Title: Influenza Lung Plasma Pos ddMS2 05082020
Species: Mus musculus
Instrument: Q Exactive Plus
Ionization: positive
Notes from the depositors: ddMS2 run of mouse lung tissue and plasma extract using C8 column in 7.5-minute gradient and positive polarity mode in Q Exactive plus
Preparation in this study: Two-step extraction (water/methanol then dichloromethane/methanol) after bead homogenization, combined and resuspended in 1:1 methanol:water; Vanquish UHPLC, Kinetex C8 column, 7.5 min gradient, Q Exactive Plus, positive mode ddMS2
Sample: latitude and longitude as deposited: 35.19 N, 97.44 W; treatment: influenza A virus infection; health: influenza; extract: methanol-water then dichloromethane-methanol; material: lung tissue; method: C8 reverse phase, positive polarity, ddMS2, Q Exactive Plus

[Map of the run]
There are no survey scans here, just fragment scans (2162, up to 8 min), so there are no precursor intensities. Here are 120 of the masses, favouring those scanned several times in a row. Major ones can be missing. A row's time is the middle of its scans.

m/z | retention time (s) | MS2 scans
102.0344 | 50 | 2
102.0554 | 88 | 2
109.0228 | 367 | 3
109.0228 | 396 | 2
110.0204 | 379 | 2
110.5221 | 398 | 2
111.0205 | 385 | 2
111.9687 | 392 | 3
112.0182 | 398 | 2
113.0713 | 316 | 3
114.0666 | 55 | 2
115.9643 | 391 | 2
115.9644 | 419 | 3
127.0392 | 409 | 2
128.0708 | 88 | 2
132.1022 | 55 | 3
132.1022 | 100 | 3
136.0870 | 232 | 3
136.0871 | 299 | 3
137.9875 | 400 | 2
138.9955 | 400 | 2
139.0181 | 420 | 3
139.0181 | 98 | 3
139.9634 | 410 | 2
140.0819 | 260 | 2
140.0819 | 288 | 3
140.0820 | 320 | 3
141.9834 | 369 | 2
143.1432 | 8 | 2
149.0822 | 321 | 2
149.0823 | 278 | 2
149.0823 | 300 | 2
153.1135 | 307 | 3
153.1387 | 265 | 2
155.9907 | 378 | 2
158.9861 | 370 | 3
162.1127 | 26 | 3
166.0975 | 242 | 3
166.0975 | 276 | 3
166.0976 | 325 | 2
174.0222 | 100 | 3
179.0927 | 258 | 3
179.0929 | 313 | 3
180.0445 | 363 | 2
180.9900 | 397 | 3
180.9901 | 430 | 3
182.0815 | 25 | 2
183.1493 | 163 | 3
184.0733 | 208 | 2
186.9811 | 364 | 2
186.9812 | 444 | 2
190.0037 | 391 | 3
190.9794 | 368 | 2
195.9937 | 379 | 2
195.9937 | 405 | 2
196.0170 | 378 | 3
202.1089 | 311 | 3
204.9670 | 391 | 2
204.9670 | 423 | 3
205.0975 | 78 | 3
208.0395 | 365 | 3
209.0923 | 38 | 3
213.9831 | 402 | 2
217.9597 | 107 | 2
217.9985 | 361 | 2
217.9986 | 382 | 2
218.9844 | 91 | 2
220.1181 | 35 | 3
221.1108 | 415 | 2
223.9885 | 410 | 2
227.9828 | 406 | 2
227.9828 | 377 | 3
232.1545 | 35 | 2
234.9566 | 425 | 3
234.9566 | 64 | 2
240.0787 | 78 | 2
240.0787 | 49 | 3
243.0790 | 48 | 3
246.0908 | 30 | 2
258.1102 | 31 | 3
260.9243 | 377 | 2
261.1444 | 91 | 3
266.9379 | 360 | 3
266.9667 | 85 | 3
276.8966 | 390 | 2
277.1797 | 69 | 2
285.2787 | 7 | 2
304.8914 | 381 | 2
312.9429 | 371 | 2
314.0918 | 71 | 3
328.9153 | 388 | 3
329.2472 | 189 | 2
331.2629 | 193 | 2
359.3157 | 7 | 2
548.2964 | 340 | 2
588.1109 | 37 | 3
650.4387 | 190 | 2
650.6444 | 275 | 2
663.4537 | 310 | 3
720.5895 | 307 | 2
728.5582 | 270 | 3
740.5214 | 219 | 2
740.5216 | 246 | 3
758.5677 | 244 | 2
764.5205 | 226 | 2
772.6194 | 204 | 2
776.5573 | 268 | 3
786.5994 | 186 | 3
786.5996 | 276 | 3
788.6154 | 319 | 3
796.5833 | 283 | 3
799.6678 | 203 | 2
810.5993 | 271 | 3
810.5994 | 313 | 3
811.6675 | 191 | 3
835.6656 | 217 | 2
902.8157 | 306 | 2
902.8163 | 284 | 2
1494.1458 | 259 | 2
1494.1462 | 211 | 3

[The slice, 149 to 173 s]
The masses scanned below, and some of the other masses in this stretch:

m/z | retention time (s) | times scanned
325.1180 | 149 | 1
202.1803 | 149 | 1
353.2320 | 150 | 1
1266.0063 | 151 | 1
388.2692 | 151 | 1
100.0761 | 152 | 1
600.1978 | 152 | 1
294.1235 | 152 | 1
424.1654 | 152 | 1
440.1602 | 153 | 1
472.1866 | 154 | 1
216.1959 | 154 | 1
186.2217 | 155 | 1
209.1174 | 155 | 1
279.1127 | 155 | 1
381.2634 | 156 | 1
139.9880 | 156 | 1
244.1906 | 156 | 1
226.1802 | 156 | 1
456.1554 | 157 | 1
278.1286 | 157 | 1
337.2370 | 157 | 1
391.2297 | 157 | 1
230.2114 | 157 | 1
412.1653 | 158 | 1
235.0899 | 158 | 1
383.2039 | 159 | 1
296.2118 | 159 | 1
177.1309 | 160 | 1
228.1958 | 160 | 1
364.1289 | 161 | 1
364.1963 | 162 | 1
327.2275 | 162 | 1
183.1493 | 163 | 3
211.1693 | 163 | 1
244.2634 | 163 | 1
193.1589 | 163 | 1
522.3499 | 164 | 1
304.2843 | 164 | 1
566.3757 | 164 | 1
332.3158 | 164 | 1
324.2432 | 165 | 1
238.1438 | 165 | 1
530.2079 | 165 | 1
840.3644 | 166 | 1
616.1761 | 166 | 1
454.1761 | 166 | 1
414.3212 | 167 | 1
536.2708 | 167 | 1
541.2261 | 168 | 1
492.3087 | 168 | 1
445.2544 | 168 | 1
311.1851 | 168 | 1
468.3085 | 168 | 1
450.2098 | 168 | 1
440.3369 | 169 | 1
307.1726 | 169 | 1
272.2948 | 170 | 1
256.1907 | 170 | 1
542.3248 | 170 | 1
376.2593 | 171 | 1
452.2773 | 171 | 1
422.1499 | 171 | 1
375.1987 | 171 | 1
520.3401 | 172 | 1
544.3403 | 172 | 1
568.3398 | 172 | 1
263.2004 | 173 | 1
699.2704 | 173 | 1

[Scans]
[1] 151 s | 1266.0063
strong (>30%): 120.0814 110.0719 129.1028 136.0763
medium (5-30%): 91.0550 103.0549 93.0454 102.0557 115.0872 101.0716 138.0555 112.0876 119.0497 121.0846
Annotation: By mass alone: 136.0763 C8H10NO+, 120.0814 C8H10N+, 115.0872 C5H11N2O+, 112.0876 C5H10N3+, 110.0719 C5H8N3+, 103.0549 C8H7+, 102.0557 C4H8NO2+, 101.0716 C4H9N2O+, 93.0454 C5H5N2+, 91.0550 C7H7+. Possible markers: 136.0763 (tyrosine immonium), 120.0814 (phenylalanine immonium), 110.0719 (histidine immonium).

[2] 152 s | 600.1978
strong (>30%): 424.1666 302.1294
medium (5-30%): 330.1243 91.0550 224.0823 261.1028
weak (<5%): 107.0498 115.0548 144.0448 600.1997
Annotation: Tentatively O=C(O)C1OC(Oc2c(Cc3ccc(O)cc3)nc3c(Cc4ccccc4)nc(-c4ccc(O)cc4)cn23)C(O)C(O)C1O or a related isomer (C32H29N3O9, [M+H]+). Estimated probability 0.51.
Peaks: 91.0550 C7H7+ | 224.0823 C13H10N3O+ | 261.1028 C17H13N2O+ | 302.1294 C19H16N3O+ | 330.1243 C20H16N3O2+ | 424.1666 C26H22N3O3+ loss of C6H8O6 | 600.1997 C32H30N3O9+ precursor
Ranked candidates for C32H29N3O9 [M+H]+: O=C(O)C1OC(Oc2c(Cc3ccc(O)cc3)nc3c(Cc4ccccc4)nc(-c4ccc(O)cc4)cn23)C(O)C(O)C1O 0.39 | other 0.61

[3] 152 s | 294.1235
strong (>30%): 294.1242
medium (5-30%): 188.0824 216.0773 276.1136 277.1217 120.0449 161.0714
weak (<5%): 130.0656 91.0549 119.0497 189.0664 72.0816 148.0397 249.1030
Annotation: Tentatively 4-(6-benzyl-4-hydroxy-5-iminopyrazin-2-yl)phenol, N=c1c(Cc2ccccc2)nc(-c2ccc(O)cc2)cn1O (C17H15N3O2, [M+H]+). Estimated probability 0.56.
Peaks: 91.0549 C7H7+ | 119.0497 C8H7O+ loss of C9H9N3O | 120.0449 C7H6NO+ loss of C10H10N2O | 130.0656 C9H8N+ loss of C8H8N2O2 | 148.0397 C8H6NO2+ loss of C9H10N2 | 161.0714 C9H9N2O+ loss of C8H7NO | 188.0824 C10H10N3O+ loss of C7H6O | 189.0664 C10H9N2O2+ loss of C7H7N | 216.0773 C11H10N3O2+ loss of C6H6 | 249.1030 C16H13N2O+ loss of CH3NO | 276.1136 C17H14N3O+ loss of H2O | 277.1217 C17H15N3O+• | 294.1242 C17H16N3O2+ precursor
Ranked candidates for C17H15N3O2 [M+H]+: 4-(6-benzyl-4-hydroxy-5-iminopyrazin-2-yl)phenol, N=c1c(Cc2ccccc2)nc(-c2ccc(O)cc2)cn1O 0.56 | N=c1c(Cc2ccccc2)nc(-c2cccc(O)c2)cn1O (in silico) 0.03 | other 0.41

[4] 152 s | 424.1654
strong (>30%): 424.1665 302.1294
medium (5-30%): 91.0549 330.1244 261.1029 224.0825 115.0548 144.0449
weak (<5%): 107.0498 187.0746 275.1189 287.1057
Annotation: [M+H]+ of C26H21N3O3, probably coelenterazine, Oc1ccc(Cc2nc3c(Cc4ccccc4)nc(-c4ccc(O)cc4)cn3c2O)cc1. Estimated probability 0.80. Class: Imidazopyrazines.
Peaks: 91.0549 C7H7+ benzyl/tropylium | 107.0498 C7H7O+ hydroxybenzyl | 115.0548 C9H7+ | 144.0449 C9H6NO+ | 224.0825 C13H10N3O+ | 261.1029 C17H13N2O+ loss of C9H9NO2 | 302.1294 C19H16N3O+ loss of C7H6O2 | 330.1244 C20H16N3O2+ loss of C6H6O | 424.1665 C26H22N3O3+ precursor
Ranked candidates for C26H21N3O3 [M+H]+: coelenterazine, Oc1ccc(Cc2nc3c(Cc4ccccc4)nc(-c4ccc(O)cc4)cn3c2O)cc1 0.80 | other 0.20

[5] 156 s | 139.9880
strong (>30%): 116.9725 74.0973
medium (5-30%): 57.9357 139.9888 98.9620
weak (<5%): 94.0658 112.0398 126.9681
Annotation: Likely inorganic or metal-containing ion. This scan alone may not settle the call. Estimated probability 0.78.

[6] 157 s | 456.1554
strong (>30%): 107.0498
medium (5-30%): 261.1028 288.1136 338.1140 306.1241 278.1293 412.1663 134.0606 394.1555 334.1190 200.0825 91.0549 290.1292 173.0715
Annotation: Ion C26H22N3O5+, likely [M+H]+ of C26H21N3O5; structure open. Estimated probability 0.89.
Peaks: 91.0549 C7H7+ | 107.0498 C7H7O+ | 134.0606 C8H8NO+ | 173.0715 C10H9N2O+ | 200.0825 C11H10N3O+ | 261.1028 C17H13N2O+ loss of C9H9NO4 | 278.1293 C17H16N3O+ loss of C9H6O4 | 288.1136 C18H14N3O+ loss of C8H8O4 | 412.1663 C25H22N3O3+ loss of CO2
Ranked candidates for C26H21N3O5 [M+H]+: c2-hydroperoxy-coelenterazine, O=C1N2C=C(c3ccc(O)cc3)N=C(Cc3ccccc3)C2=NC1(Cc1ccc(O)cc1)OO 0.27 | coelenterazine dioxetanone, O=C1OOC1(Cc1ccc(O)cc1)Nc1ncc(-c2ccc(O)cc2)nc1Cc1ccccc1 0.25 | other 0.48

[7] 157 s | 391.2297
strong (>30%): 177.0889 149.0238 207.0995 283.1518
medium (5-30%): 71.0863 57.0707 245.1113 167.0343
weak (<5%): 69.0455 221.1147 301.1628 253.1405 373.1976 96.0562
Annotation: [M+H]+ of C15H30N6O6, probably Hexa(methoxymethyl)melamine, COCN(COC)c1nc(N(COC)COC)nc(N(COC)COC)n1. Estimated probability 0.78. Class: Organonitrogen compounds.
Peaks: 57.0707 C4H9+ | 69.0455 C3H5N2+ | 71.0863 C5H11+ | 149.0238 C8H5O3+ | 167.0343 C8H7O4+
Ranked candidates for C15H30N6O6 [M+H]+: Hexa(methoxymethyl)melamine, COCN(COC)c1nc(N(COC)COC)nc(N(COC)COC)n1 0.78 | other 0.22

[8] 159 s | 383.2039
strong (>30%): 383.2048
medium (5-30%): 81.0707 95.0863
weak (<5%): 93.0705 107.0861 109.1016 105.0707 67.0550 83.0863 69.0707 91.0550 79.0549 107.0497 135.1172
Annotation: By mass alone: 135.1172 C10H15+, 109.1016 C8H13+, 107.0861 C8H11+, 107.0497 C7H7O+, 105.0707 C8H9+, 95.0863 C7H11+, 93.0705 C7H9+, 91.0550 C7H7+, 83.0863 C6H11+, 81.0707 C6H9+, 79.0549 C6H7+, 69.0707 C5H9+, 67.0550 C5H7+. Possible markers: 91.0550 (benzyl or tropylium).

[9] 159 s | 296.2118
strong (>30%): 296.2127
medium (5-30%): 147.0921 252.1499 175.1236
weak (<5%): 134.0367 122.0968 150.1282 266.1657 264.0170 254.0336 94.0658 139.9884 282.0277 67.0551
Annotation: Ion formula probably C19H26N3+. Estimated probability 0.69.
Peaks: 67.0551 C5H7+ | 94.0658 C6H8N+ | 122.0968 C8H12N+ loss of C11H14N2 | 147.0921 C9H11N2+ loss of C10H15N | 150.1282 C10H16N+ loss of C9H10N2 | 175.1236 C11H15N2+ loss of C8H11N | 252.1499 C16H18N3+ loss of C3H8 | 266.1657 C17H20N3+ loss of C2H6 | 296.2127 C19H26N3+ precursor
Ranked candidates for C19H25N3 [M+H]+: CCNc1ccc(C(=N)c2ccc(N(CC)CC)cc2)cc1 (in silico) 0.12 | CCN(CC)c1ccc(C(=N)c2ccc(N(C)C)cc2)cc1 0.06 | other 0.82

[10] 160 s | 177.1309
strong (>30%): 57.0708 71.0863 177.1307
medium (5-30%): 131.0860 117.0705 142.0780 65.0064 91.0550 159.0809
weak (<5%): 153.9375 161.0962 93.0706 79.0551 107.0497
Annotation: Ion C9H21OS+, likely [M+H]+ of C9H20OS; structure open. Estimated probability 0.90.
Peaks: 57.0708 C4H9+ loss of C5H12OS | 65.0064 CH5OS+ loss of C8H16 | 71.0863 C5H11+ loss of C4H10OS | 177.1307 C9H21OS+ precursor

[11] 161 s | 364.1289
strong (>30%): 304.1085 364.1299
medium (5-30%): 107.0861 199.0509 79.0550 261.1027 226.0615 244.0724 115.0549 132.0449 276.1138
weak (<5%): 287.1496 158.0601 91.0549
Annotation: Ion C20H18N3O4+, likely [M+H]+ of C20H17N3O4; structure open. This scan alone may not settle the call. Estimated probability 0.72.
Peaks: 79.0550 C6H7+ | 91.0549 C7H7+ | 107.0861 C8H11+ | 115.0549 C9H7+ | 132.0449 C8H6NO+ | 158.0601 C10H8NO+ | 199.0509 C11H7N2O2+ loss of C9H11NO2 | 226.0615 C12H8N3O2+ loss of C8H10O2 | 244.0724 C12H10N3O3+ loss of C8H8O | 261.1027 C17H13N2O+ loss of C3H5NO3 | 276.1138 C17H14N3O+ loss of C3H4O3 | 364.1299 C20H18N3O4+ precursor

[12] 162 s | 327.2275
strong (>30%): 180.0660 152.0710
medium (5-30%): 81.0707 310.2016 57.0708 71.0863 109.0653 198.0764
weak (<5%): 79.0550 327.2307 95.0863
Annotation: Ion C17H31N2O4+, likely [M+NH4]+ of C17H27NO4; structure open.

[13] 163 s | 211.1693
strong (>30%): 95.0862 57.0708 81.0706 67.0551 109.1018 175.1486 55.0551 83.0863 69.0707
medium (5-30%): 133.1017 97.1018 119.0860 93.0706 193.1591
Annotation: Probably FA 13:1;O, C13H24O3, as [M+H-H2O]+. Estimated probability 0.74.
Peaks: 55.0551 C4H7+ loss of C9H16O2 | 57.0708 C4H9+ loss of C9H14O2 | 67.0551 C5H7+ loss of C8H16O2 | 69.0707 C5H9+ loss of C8H14O2 | 81.0706 C6H9+ loss of C7H14O2 | 83.0863 C6H11+ loss of C7H12O2 | 93.0706 C7H9+ loss of C6H14O2 | 95.0862 C7H11+ loss of C6H12O2 | 97.1018 C7H13+ loss of C6H10O2 | 109.1018 C8H13+ loss of C5H10O2 | 133.1017 C10H13+ | 175.1486 C13H19+ loss of 2 H2O | 193.1591 C13H21O+ loss of H2O

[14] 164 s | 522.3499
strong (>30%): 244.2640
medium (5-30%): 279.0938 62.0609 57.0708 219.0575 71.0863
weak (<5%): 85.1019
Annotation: By mass alone: 71.0863 C5H11+, 62.0609 C2H8NO+, 57.0708 C4H9+.

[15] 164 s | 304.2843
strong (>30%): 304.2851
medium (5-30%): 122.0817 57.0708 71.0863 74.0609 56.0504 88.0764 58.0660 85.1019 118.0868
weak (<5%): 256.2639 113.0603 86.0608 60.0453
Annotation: Ion C17H38NO3+, likely [M+H]+ of C17H37NO3; structure open. Estimated probability 0.83. Class: Organonitrogen compounds.
Peaks: 56.0504 C3H6N+ | 57.0708 C4H9+ | 58.0660 C3H8N+ | 60.0453 C2H6NO+ | 71.0863 C5H11+ | 74.0609 C3H8NO+ | 85.1019 C6H13+ | 86.0608 C4H8NO+ | 88.0764 C4H10NO+ | 113.0603 C6H9O2+ | 118.0868 C5H12NO2+ loss of C12H26O | 122.0817 C4H12NO3+ loss of C13H26 | 304.2851 C17H38NO3+ precursor
Ranked candidates for C17H37NO3 [M+H]+: N,N-bis(2-hydroxyethyl)tridecan-1-amine oxide, CCCCCCCCCCCCC[N+]([O-])(CCO)CCO 0.49 | other 0.51

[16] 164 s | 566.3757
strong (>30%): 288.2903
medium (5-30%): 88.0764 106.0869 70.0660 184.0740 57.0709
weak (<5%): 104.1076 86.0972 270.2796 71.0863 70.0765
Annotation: By mass alone: 106.0869 C4H12NO2+, 88.0764 C4H10NO+, 70.0660 C4H8N+, 57.0709 C4H9+.

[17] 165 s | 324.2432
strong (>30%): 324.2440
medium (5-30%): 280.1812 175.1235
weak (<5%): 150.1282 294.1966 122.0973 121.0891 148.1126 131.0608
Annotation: Ion formula C21H30N3+; adduct and structure open.

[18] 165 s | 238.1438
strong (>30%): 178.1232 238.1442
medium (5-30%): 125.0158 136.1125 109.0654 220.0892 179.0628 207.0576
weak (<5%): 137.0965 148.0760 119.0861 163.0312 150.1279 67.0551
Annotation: Ion C13H20NO3+, likely [M+H]+ of C13H19NO3; structure open. Estimated probability 0.87. Class: Azoles.
Peaks: 109.0654 C7H9O+ loss of C6H11NO2 | 136.1125 C9H14N+ loss of C4H6O3 | 137.0965 C9H13O+ loss of C4H7NO2 | 178.1232 C11H16NO+ loss of C2H4O2 | 238.1442 C13H20NO3+ precursor

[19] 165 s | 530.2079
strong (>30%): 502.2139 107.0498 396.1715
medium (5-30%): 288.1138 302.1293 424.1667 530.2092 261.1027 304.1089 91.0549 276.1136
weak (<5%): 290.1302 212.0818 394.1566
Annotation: By mass alone: 107.0498 C7H7O+, 91.0549 C7H7+. Tentative formulas, best first: C33H28N3O4+ 0.16.

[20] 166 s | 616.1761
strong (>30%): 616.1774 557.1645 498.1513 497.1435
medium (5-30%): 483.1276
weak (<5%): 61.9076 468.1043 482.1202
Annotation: Tentative formulas, best first: C40H26NO6+ 0.11.

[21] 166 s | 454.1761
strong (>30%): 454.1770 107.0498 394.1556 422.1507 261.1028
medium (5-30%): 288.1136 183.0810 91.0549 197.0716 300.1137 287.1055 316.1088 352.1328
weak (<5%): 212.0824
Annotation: Ion C27H24N3O4+, likely [M+H]+ of C27H23N3O4; structure open. Estimated probability 0.82.
Peaks: 91.0549 C7H7+ | 107.0498 C7H7O+ | 183.0810 C13H11O+ | 197.0716 C12H9N2O+ | 212.0824 C12H10N3O+ | 261.1028 C17H13N2O+ loss of C10H11NO3 | 287.1055 C15H15N2O4+ loss of C12H9N | 288.1136 C18H14N3O+ loss of C9H10O3 | 300.1137 C19H14N3O+ loss of C8H10O3 | 316.1088 C19H14N3O2+ loss of C8H10O2 | 352.1328 C19H18N3O4+ loss of C8H6 | 394.1556 C25H20N3O2+ loss of C2H4O2 | 422.1507 C26H20N3O3+ loss of CH4O | 454.1770 C27H24N3O4+ precursor
Ranked candidates for C27H23N3O4 [M+H]+: COC1(Cc2ccc(O)cc2)N=C2C(Cc3ccccc3)=NC(c3ccc(O)cc3)=CN2C1=O (in silico) 0.20 | other 0.80

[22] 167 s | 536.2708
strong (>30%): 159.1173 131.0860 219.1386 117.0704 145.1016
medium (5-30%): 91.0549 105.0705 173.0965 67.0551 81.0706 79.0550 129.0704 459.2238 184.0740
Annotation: Ion C24H42NO12+, likely [M+NH4]+ of C24H38O12; structure open. Estimated probability 0.75.
Peaks: 67.0551 C5H7+ | 79.0550 C6H7+ | 81.0706 C6H9+ | 91.0549 C7H7+ | 105.0705 C8H9+ | 117.0704 C9H9+ | 129.0704 C10H9+ | 131.0860 C10H11+ | 145.1016 C11H13+ | 159.1173 C12H15+ | 173.0965 C12H13O+ | 219.1386 C14H19O2+ | 459.2238 C22H35O10+ loss of C2H7NO2

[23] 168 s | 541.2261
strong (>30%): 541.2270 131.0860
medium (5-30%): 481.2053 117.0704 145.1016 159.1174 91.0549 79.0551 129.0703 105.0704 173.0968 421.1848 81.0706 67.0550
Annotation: Elutes with scan 22, and together they fit one molecule, C24H38O12, as [M+NH4]+ there and [M+Na]+ here. That would make the ion C24H38NaO12+.
Peaks: 67.0550 C5H7+ | 79.0551 C6H7+ | 81.0706 C6H9+ | 91.0549 C7H7+ | 105.0704 C8H9+ | 117.0704 C9H9+ | 129.0703 C10H9+ | 131.0860 C10H11+ | 145.1016 C11H13+ | 159.1174 C12H15+ | 173.0968 C12H13O+ | 421.1848 C20H30NaO8+ loss of C4H8O4 | 481.2053 C22H34NaO10+ loss of C2H4O2 | 541.2270 C24H38NaO12+ precursor
Ranked candidates for C24H38O12 [M+Na]+: (3,5,7,9,11-pentaacetyloxy-10-methylundecyl) acetate, CC(=O)OCCC(CC(CC(CC(OC(C)=O)C(C)COC(C)=O)OC(C)=O)OC(C)=O)OC(C)=O 0.13 | CC(=O)OCCC(CC(CC(CC(CC(C)OC(C)=O)OC(C)=O)OC(C)=O)OC(C)=O)OC(C)=O (in silico) 0.09 | other 0.78

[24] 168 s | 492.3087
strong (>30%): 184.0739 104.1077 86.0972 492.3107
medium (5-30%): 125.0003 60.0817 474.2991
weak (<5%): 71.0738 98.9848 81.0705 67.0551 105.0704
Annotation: LPC 16:2, C24H46NO7P, [M+H]+; lysophosphatidylcholine by its class-specific fragments. The chain is known only by its carbons and double bonds.
Peaks: 60.0817 C3H10N+ | 86.0972 C5H12N+ | 104.1077 C5H14NO+ | 125.0003 C2H6O4P+ | 184.0739 C5H15NO4P+ | 474.2991 C24H45NO6P+ loss of H2O | 492.3107 C24H47NO7P+ precursor

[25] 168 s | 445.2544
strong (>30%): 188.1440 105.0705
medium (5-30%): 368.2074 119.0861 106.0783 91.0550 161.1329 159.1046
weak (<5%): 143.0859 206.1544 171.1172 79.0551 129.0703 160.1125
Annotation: By mass alone: 161.1329 C12H17+, 119.0861 C9H11+, 105.0705 C8H9+, 91.0550 C7H7+. Tentative formulas, best first: C21H37N2O8+ 0.44.

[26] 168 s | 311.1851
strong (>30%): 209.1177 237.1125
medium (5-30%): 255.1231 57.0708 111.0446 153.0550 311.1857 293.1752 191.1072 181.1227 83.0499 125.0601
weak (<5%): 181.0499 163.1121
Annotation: Ion C17H27O5+, likely [M+H]+ of C17H26O5; structure open. Estimated probability 0.90.
Peaks: 57.0708 C4H9+ | 83.0499 C5H7O+ | 111.0446 C6H7O2+ | 125.0601 C7H9O2+ loss of C10H18O3 | 153.0550 C8H9O3+ loss of C9H18O2 | 181.0499 C9H9O4+ loss of C8H18O | 181.1227 C11H17O2+ loss of C6H10O3 | 191.1072 C12H15O2+ loss of C5H12O3 | 209.1177 C12H17O3+ loss of C5H10O2 | 255.1231 C13H19O5+ loss of C4H8 | 293.1752 C17H25O4+ loss of H2O | 311.1857 C17H27O5+ precursor

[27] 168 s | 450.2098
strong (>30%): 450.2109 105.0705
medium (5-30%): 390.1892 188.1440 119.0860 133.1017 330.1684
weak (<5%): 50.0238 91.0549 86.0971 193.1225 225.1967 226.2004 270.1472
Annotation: By mass alone: 133.1017 C10H13+, 119.0860 C9H11+, 105.0705 C8H9+, 91.0549 C7H7+, 86.0971 C5H12N+.

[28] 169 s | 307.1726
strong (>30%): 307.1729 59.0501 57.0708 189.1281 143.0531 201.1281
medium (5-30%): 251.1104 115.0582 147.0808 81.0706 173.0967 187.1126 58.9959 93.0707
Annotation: Neutral losses: C4H8 to 251.1104. Tentative formulas, best first: C18H27O2S+ 0.80. If C18H27O2S+: assigned ions: 201.1281 C14H17O+, 189.1281 C13H17O+, 187.1126 C13H15O+, 173.0967 C12H13O+, 147.0808 C10H11O+, 143.0531 C7H11OS+, 115.0582 C6H11S+, 93.0707 C7H9+, 81.0706 C6H9+, 59.0501 C3H7O+, 58.9959 C2H3S+, 57.0708 C4H9+.

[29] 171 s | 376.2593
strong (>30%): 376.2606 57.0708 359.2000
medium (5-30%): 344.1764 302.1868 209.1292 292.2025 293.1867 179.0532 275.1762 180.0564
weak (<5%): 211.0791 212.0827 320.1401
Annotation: Tentatively CC(C)(C)C(=O)Nc1cc(NC(=O)C(C)(C)C)cc(NC(=O)C(C)(C)C)c1 (C21H33N3O3, [M+H]+). Estimated probability 0.55.
Peaks: 57.0708 C4H9+ | 180.0564 C11H6N3+ | 209.1292 C11H17N2O2+ loss of C10H17NO | 275.1762 C16H23N2O2+ loss of C5H11NO | 292.2025 C16H26N3O2+ loss of C5H8O | 293.1867 C16H25N2O3+ loss of C5H9N | 302.1868 C17H24N3O2+ loss of C4H10O | 376.2606 C21H34N3O3+ precursor
Ranked candidates for C21H33N3O3 [M+H]+: CC(C)(C)C(=O)Nc1cc(NC(=O)C(C)(C)C)cc(NC(=O)C(C)(C)C)c1 0.55 | other 0.45

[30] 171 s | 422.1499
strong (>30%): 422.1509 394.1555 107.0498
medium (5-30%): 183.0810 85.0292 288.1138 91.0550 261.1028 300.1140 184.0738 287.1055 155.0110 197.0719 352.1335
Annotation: [M+H]+ of C26H19N3O3, probably dehydrocoelenterazine, O=C1C(=Cc2ccc(O)cc2)N=C2C(Cc3ccccc3)=NC(c3ccc(O)cc3)=CN12. Estimated probability 0.85. Class: Carboxylic acids and derivatives.
Peaks: 85.0292 C4H5O2+ | 91.0550 C7H7+ benzyl/tropylium | 107.0498 C7H7O+ | 183.0810 C13H11O+ | 197.0719 C12H9N2O+ | 261.1028 C17H13N2O+ loss of C9H7NO2 | 288.1138 C18H14N3O+ loss of C8H6O2 | 300.1140 C19H14N3O+ loss of C7H6O2 | 422.1509 C26H20N3O3+ precursor
Ranked candidates: dehydrocoelenterazine, O=C1C(=Cc2ccc(O)cc2)N=C2C(Cc3ccccc3)=NC(c3ccc(O)cc3)=CN12 as [M+H]+ 0.85 | C2-hydroxy-coelenterazine, O=C1[n+]2cc(-c3ccc(O)cc3)nc(Cc3ccccc3)c2NC1(O)Cc1ccc(O)cc1 as [M+H-H2O]+ 0.03 | other 0.12

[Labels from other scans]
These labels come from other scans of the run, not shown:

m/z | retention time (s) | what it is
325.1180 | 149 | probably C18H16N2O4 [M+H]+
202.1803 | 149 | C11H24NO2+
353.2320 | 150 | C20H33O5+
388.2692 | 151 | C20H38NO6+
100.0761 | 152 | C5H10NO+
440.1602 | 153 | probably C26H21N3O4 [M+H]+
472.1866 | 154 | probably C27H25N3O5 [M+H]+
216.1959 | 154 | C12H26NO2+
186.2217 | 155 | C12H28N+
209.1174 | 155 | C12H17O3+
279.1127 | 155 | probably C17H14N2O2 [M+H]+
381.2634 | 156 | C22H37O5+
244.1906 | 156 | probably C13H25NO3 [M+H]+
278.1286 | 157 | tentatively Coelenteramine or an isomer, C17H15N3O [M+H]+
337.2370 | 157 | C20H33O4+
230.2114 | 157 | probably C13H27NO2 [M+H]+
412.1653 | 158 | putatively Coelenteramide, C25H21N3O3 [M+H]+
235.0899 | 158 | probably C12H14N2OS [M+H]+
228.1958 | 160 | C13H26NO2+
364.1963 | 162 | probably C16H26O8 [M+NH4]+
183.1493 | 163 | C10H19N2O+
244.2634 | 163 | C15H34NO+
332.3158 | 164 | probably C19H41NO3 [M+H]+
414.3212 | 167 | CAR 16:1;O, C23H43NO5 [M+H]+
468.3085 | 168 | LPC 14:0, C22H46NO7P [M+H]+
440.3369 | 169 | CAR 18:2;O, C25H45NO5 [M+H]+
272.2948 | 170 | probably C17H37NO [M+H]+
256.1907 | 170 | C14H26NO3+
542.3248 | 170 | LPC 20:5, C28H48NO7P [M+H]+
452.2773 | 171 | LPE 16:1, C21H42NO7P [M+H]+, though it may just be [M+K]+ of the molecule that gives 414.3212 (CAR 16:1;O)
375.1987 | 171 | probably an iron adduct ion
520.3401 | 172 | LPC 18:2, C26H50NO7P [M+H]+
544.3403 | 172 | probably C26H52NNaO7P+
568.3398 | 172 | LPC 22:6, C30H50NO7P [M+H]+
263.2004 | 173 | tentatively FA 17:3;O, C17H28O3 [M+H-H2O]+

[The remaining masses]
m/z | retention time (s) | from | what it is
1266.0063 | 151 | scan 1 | unknown
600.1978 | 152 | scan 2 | tentatively O=C(O)C1OC(Oc2c(Cc3ccc(O)cc3)nc3c(Cc4ccccc4)nc(-c4ccc(O)cc4)cn23)C(O)C(O)C1O or an isomer, C32H29N3O9 [M+H]+
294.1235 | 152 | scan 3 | tentatively 4-(6-benzyl-4-hydroxy-5-iminopyrazin-2-yl)phenol, C17H15N3O2 [M+H]+
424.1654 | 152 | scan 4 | likely coelenterazine, C26H21N3O3 [M+H]+
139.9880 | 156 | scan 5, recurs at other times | probably an inorganic or metal-containing ion (perhaps background, or a peak's tail)
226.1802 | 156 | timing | probably [M+H-H2O]+ of the molecule that gives 244.1906 (C13H25NO3)
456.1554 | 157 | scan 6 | probably C26H21N3O5 [M+H]+
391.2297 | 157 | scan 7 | likely Hexa(methoxymethyl)melamine, C15H30N6O6 [M+H]+, usually a lab contaminant
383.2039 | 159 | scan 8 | unknown
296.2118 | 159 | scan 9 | tentatively C19H26N3+
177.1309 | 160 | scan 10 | probably C9H20OS [M+H]+
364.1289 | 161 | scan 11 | probably C20H17N3O4 [M+H]+
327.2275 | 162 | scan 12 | probably C17H27NO4 [M+NH4]+
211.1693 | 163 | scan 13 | likely FA 13:1;O, C13H24O3 [M+H-H2O]+
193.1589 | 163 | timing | probably [M+H-2H2O]+ of the molecule that gives 211.1693 (likely FA 13:1;O)
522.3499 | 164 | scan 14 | unknown
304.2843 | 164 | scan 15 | probably C17H37NO3 [M+H]+
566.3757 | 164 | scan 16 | unknown
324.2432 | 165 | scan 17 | probably C21H30N3+
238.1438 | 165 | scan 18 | probably C13H19NO3 [M+H]+
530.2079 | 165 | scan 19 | unknown
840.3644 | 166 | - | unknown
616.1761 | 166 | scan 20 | unknown
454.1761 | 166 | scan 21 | probably C27H23N3O4 [M+H]+
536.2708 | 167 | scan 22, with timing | probably C24H38O12 [M+NH4]+, though it may just be [M+2Na-H]+ of the molecule that gives 492.3087 (LPC 16:2)
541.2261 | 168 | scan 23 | probably C24H38O12 [M+Na]+
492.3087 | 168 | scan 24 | LPC 16:2, C24H46NO7P [M+H]+
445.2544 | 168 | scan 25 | unknown
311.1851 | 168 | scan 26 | probably C17H26O5 [M+H]+
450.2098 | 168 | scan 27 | unknown
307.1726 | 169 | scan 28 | unknown
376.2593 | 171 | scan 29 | tentatively CC(C)(C)C(=O)Nc1cc(NC(=O)C(C)(C)C)cc(NC(=O)C(C)(C)C)c1, C21H33N3O3 [M+H]+, usually a lab contaminant
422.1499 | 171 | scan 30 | likely dehydrocoelenterazine, C26H19N3O3 [M+H]+
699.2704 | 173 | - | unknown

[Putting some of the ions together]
- At 156 s, 2 masses probably come from one molecule, C13H25NO3: 244.1906 [M+H]+ and 226.1802 [M+H-H2O]+.
- At 163 s, 2 masses probably come from one molecule, likely FA 13:1;O (C13H24O3): 211.1693 [M+H-H2O]+ and 193.1589 [M+H-2H2O]+.